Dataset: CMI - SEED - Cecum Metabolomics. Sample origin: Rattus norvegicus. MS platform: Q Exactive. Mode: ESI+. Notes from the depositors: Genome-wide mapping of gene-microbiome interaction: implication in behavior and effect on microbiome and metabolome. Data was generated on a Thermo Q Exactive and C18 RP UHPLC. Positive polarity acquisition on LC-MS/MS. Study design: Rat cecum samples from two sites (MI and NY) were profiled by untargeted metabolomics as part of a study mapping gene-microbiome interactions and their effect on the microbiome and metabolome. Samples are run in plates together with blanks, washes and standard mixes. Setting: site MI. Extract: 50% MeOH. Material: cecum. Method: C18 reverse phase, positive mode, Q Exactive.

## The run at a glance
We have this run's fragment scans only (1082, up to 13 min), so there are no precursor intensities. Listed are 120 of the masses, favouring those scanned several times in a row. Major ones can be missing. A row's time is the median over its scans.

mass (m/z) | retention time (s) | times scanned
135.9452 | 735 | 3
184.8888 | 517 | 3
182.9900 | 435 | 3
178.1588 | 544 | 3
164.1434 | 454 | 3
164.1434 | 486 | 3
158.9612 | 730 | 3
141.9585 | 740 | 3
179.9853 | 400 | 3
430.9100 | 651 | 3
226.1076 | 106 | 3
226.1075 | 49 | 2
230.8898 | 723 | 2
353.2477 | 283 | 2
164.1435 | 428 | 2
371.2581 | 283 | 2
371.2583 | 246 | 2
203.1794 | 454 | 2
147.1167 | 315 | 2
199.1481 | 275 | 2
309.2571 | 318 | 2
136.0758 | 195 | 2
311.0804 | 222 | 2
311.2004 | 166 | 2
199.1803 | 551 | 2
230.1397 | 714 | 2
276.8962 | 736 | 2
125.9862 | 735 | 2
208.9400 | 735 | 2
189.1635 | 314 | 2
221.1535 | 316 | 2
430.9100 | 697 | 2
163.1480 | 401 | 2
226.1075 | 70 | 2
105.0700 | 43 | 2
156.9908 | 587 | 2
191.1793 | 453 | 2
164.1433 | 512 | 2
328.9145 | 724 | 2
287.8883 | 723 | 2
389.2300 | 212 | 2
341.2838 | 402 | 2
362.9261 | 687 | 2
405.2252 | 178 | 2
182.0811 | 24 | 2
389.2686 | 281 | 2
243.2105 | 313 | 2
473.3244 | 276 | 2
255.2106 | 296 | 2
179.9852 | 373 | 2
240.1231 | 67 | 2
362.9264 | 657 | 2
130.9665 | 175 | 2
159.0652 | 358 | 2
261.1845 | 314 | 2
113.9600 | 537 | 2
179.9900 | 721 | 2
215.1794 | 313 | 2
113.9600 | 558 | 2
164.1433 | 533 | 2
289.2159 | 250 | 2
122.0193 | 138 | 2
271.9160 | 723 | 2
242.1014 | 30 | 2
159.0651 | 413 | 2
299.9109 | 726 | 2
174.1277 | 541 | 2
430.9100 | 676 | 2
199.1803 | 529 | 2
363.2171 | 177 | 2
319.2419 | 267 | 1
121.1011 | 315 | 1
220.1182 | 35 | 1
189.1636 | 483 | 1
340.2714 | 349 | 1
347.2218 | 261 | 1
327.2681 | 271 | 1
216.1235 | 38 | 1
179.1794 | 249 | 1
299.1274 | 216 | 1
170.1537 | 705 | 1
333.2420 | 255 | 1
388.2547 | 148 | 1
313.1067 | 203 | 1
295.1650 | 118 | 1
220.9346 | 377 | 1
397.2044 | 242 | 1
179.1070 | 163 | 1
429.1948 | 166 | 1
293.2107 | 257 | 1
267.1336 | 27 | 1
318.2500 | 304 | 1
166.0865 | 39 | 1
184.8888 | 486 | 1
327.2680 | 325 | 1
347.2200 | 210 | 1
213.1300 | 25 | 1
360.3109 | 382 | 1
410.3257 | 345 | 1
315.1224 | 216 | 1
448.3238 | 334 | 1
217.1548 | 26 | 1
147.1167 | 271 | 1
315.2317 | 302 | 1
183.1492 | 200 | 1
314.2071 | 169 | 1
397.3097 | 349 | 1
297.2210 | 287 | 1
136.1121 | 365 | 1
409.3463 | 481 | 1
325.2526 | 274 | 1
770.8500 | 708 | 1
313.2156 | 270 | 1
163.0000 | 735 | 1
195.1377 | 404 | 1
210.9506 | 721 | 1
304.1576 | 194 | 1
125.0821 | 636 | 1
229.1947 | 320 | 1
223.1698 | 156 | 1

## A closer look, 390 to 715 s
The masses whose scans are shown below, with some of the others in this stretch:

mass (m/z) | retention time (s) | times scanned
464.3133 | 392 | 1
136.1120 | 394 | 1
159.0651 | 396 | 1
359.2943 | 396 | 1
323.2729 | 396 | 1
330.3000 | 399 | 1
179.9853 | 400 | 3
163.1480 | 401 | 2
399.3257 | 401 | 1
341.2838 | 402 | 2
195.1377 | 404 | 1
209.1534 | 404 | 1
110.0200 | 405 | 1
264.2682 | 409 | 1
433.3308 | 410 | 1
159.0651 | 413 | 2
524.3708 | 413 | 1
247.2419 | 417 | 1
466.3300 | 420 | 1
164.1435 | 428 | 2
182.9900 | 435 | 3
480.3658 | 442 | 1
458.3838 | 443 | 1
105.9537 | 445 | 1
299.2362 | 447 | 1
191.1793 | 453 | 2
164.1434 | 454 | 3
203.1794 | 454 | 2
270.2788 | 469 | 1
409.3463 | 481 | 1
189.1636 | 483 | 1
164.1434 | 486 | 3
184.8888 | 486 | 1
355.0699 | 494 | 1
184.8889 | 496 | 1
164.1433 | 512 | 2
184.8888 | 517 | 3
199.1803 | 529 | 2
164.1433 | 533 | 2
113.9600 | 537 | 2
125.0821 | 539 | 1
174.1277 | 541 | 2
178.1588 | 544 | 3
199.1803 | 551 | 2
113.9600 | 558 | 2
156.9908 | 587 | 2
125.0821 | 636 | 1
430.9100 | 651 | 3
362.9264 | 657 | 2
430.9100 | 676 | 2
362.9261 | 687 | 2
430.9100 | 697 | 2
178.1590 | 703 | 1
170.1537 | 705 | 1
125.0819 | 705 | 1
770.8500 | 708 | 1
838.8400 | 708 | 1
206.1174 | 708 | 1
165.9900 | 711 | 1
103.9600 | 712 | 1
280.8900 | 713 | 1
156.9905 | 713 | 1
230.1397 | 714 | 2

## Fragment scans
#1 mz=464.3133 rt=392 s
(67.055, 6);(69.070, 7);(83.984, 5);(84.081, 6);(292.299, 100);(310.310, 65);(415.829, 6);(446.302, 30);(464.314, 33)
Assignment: Lipid LPE O-18:2 (C23H46NO6P, [M+H]+); chains and positions are not fixed.

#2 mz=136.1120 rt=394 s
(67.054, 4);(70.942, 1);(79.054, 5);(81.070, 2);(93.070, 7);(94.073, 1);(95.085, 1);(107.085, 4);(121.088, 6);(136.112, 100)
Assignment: The ion is C9H14N+.

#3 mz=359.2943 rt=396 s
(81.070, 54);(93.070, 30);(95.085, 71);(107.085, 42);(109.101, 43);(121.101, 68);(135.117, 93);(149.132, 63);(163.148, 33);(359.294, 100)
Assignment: Putatively Lithocholic acid (C24H40O3, [M+H-H2O]+): CC(CCC(=O)O)C1CCC2C3CCC4CC(O)CCC4(C)C3CCC12C. Belongs to Steroids and steroid derivatives.

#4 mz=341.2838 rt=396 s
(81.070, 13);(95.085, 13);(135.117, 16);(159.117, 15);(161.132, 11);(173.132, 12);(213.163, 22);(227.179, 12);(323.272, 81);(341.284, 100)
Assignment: The ion is C24H37O+. Likely class: Steroids and steroid derivatives.
Structure candidates, most likely first: CC(CCC=O)C1CCC2C3CCC4CC(O)CCC4(C)C3=CCC12C as [M+H-H2O]+: 4% | CC(=O)CCCC1CCC2C3CC=C4CC(O)CCC4(C)C3CCC12C as [M+H-H2O]+: 3% | Lithocholic acid, CC(CCC(=O)O)C1CCC2C3CCC4CC(O)CCC4(C)C3CCC12C as [M+H-2H2O]+: 3% | other: 90%

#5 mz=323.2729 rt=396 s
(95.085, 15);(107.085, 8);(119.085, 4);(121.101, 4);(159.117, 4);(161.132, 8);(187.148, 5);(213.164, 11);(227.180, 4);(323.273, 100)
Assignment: The ion is C24H35+.

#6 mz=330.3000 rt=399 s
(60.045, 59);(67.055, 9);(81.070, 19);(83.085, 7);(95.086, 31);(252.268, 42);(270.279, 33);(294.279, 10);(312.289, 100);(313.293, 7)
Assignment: Ion C19H40NO3+, likely [M+H]+ of C19H39NO3; structure open.

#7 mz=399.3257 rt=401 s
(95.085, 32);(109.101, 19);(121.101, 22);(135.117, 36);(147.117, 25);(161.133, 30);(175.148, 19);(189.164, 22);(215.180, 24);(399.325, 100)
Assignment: Ion C27H43O2+, likely [M+H-2H2O]+ of C27H46O4; structure open.
Structure candidates, most likely first: 3beta,7beta-Dihydroxy-5beta-cholestan-26-oic acid, CC(CCCC(C)C1CCC2C3C(O)CC4CC(O)CCC4(C)C3CCC12C)C(=O)O as [M+H-2H2O]+: 21% | 3-hydroxy-5-cholestenoic acid, CC(CCCC(C)C1CCC2C3CC=C4CC(O)CCC4(C)C3CCC12C)C(=O)O as [M+H-H2O]+: 20% | other: 59%

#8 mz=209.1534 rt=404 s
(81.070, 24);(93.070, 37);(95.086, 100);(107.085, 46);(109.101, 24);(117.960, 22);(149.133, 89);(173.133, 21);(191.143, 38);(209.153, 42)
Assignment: The ion is C13H21O2+.

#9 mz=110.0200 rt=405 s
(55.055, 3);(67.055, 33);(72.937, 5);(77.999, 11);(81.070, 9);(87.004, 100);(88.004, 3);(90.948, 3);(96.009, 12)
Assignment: Not annotated.

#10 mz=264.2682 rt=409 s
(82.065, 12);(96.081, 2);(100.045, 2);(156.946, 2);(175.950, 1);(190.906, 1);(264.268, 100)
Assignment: The ion is C18H34N+.

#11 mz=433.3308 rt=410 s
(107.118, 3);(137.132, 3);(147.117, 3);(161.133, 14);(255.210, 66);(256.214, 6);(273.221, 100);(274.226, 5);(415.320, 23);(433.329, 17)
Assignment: The ion is C27H45O4+.

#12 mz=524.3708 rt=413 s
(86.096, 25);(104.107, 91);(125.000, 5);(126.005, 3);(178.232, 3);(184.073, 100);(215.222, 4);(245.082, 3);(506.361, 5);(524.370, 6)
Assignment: lysophosphatidylcholine; LPC 18:0; C26H54NO7P; [M+H]+. Branching and the place of the chain on the backbone are not determined.

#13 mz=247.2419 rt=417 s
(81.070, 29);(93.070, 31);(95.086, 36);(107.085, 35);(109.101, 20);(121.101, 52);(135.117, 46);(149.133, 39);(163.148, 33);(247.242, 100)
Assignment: The ion is C18H31+.

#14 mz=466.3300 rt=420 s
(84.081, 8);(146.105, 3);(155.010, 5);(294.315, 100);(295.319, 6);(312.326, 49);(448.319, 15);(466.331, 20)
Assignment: Ion C23H49NO6P+, likely [M+H]+ of C23H48NO6P; structure open. Likely class: Glycerophospholipids.
Structure candidates for C23H48NO6P [M+H]+, most likely first: CCCCCCCCC=CCCCCCCCCNCCOP(=O)(O)OCC(O)CO (in silico): 9% | other: 91%

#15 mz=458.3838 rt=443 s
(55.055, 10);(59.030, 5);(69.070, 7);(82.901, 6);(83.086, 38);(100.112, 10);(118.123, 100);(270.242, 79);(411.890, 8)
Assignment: The ion is C26H52NO5+. Likely class: Fatty Acyls.

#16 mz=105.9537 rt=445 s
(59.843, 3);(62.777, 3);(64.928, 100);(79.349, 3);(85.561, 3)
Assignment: Likely inorganic or metal-containing ion. This scan alone may not settle the call.

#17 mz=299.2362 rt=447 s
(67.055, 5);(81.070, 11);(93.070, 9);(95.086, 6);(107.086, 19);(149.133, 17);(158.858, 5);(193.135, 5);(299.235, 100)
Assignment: The ion is C21H31O+.

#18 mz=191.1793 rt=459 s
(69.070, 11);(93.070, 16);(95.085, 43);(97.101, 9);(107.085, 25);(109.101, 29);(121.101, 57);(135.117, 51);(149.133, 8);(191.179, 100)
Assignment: The ion is C14H23+.

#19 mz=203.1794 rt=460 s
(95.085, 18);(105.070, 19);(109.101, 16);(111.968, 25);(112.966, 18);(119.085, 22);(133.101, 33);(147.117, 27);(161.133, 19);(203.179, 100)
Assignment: The ion is C15H23+.

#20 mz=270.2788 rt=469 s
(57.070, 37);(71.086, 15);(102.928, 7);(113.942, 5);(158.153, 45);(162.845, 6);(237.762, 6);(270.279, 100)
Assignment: Ion C17H36NO+, likely [M+H]+ of C17H35NO; structure open.
Structure candidates for C17H35NO [M+H]+, most likely first: N,N-bis(2-ethylhexyl)formamide, CCCCC(CC)CN(C=O)CC(CC)CCCC: 28% | N,N-dioctylformamide, CCCCCCCCN(C=O)CCCCCCCC: 6% | N-octylnonanamide, CCCCCCCCNC(=O)CCCCCCCC: 4% | other: 62%

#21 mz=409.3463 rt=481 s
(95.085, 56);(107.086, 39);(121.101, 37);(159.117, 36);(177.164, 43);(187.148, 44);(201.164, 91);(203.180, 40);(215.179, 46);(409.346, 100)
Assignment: The ion is C29H45O+.

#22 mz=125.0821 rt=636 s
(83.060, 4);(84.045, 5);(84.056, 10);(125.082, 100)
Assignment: The ion is C5H9N4+. Likely class: Diazines.

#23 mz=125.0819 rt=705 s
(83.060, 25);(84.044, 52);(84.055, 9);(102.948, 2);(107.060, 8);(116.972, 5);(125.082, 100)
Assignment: Ion formula probably C5H9N4+.

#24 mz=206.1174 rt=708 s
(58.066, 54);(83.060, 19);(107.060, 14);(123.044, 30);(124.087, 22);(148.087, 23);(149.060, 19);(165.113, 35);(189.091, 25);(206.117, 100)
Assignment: The ion is C12H16NO2+.

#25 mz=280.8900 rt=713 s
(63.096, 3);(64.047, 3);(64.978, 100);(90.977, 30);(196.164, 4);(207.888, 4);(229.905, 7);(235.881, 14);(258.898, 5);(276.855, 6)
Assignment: Likely inorganic or metal-containing ion.

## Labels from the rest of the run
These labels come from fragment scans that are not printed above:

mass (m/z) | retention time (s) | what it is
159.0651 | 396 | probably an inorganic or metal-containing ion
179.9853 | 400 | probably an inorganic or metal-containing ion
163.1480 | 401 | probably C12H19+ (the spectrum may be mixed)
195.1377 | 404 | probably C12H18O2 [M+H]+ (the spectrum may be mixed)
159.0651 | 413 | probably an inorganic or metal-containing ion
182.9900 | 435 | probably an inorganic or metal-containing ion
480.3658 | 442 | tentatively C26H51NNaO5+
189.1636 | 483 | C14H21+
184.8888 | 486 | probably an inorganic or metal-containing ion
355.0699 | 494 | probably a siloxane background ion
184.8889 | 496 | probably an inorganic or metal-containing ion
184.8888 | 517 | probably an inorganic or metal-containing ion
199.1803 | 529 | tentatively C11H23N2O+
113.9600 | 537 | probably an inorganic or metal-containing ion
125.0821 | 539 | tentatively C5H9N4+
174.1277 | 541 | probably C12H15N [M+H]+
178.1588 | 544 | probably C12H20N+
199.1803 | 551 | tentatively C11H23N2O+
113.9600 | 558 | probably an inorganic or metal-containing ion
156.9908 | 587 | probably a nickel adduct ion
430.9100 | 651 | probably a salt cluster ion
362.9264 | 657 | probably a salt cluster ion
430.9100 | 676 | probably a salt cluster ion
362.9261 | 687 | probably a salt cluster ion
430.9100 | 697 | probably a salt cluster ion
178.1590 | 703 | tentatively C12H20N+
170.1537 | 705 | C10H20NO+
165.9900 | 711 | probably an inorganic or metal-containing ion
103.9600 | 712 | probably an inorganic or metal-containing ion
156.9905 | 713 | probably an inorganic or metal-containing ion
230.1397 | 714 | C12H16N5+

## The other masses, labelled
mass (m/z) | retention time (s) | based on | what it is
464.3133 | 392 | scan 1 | LPE O-18:2, C23H46NO6P [M+H]+
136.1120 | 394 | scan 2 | C9H14N+
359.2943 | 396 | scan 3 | putatively Lithocholic acid, C24H40O3 [M+H-H2O]+
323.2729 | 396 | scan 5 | C24H35+
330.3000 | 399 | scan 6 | probably C19H39NO3 [M+H]+
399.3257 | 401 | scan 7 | probably C27H46O4 [M+H-2H2O]+
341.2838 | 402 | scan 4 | C24H37O+
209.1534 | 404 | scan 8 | C13H21O2+
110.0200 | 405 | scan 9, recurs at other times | unlabelled (perhaps background, or a peak's tail)
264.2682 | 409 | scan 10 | C18H34N+
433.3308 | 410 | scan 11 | C27H45O4+
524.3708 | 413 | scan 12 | LPC 18:0, C26H54NO7P [M+H]+
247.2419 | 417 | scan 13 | C18H31+
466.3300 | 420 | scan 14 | probably C23H48NO6P [M+H]+
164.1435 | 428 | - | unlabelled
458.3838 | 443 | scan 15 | C26H52NO5+
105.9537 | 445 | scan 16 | probably an inorganic or metal-containing ion
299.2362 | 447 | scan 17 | C21H31O+
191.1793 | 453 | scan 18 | C14H23+
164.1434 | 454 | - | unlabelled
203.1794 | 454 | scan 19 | C15H23+
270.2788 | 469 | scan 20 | probably C17H35NO [M+H]+
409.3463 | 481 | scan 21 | C29H45O+
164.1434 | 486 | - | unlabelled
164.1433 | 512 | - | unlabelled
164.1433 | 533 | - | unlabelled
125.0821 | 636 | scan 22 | C5H9N4+
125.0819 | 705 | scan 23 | tentatively C5H9N4+
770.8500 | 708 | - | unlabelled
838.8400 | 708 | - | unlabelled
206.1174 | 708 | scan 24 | C12H16NO2+
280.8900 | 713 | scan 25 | probably an inorganic or metal-containing ion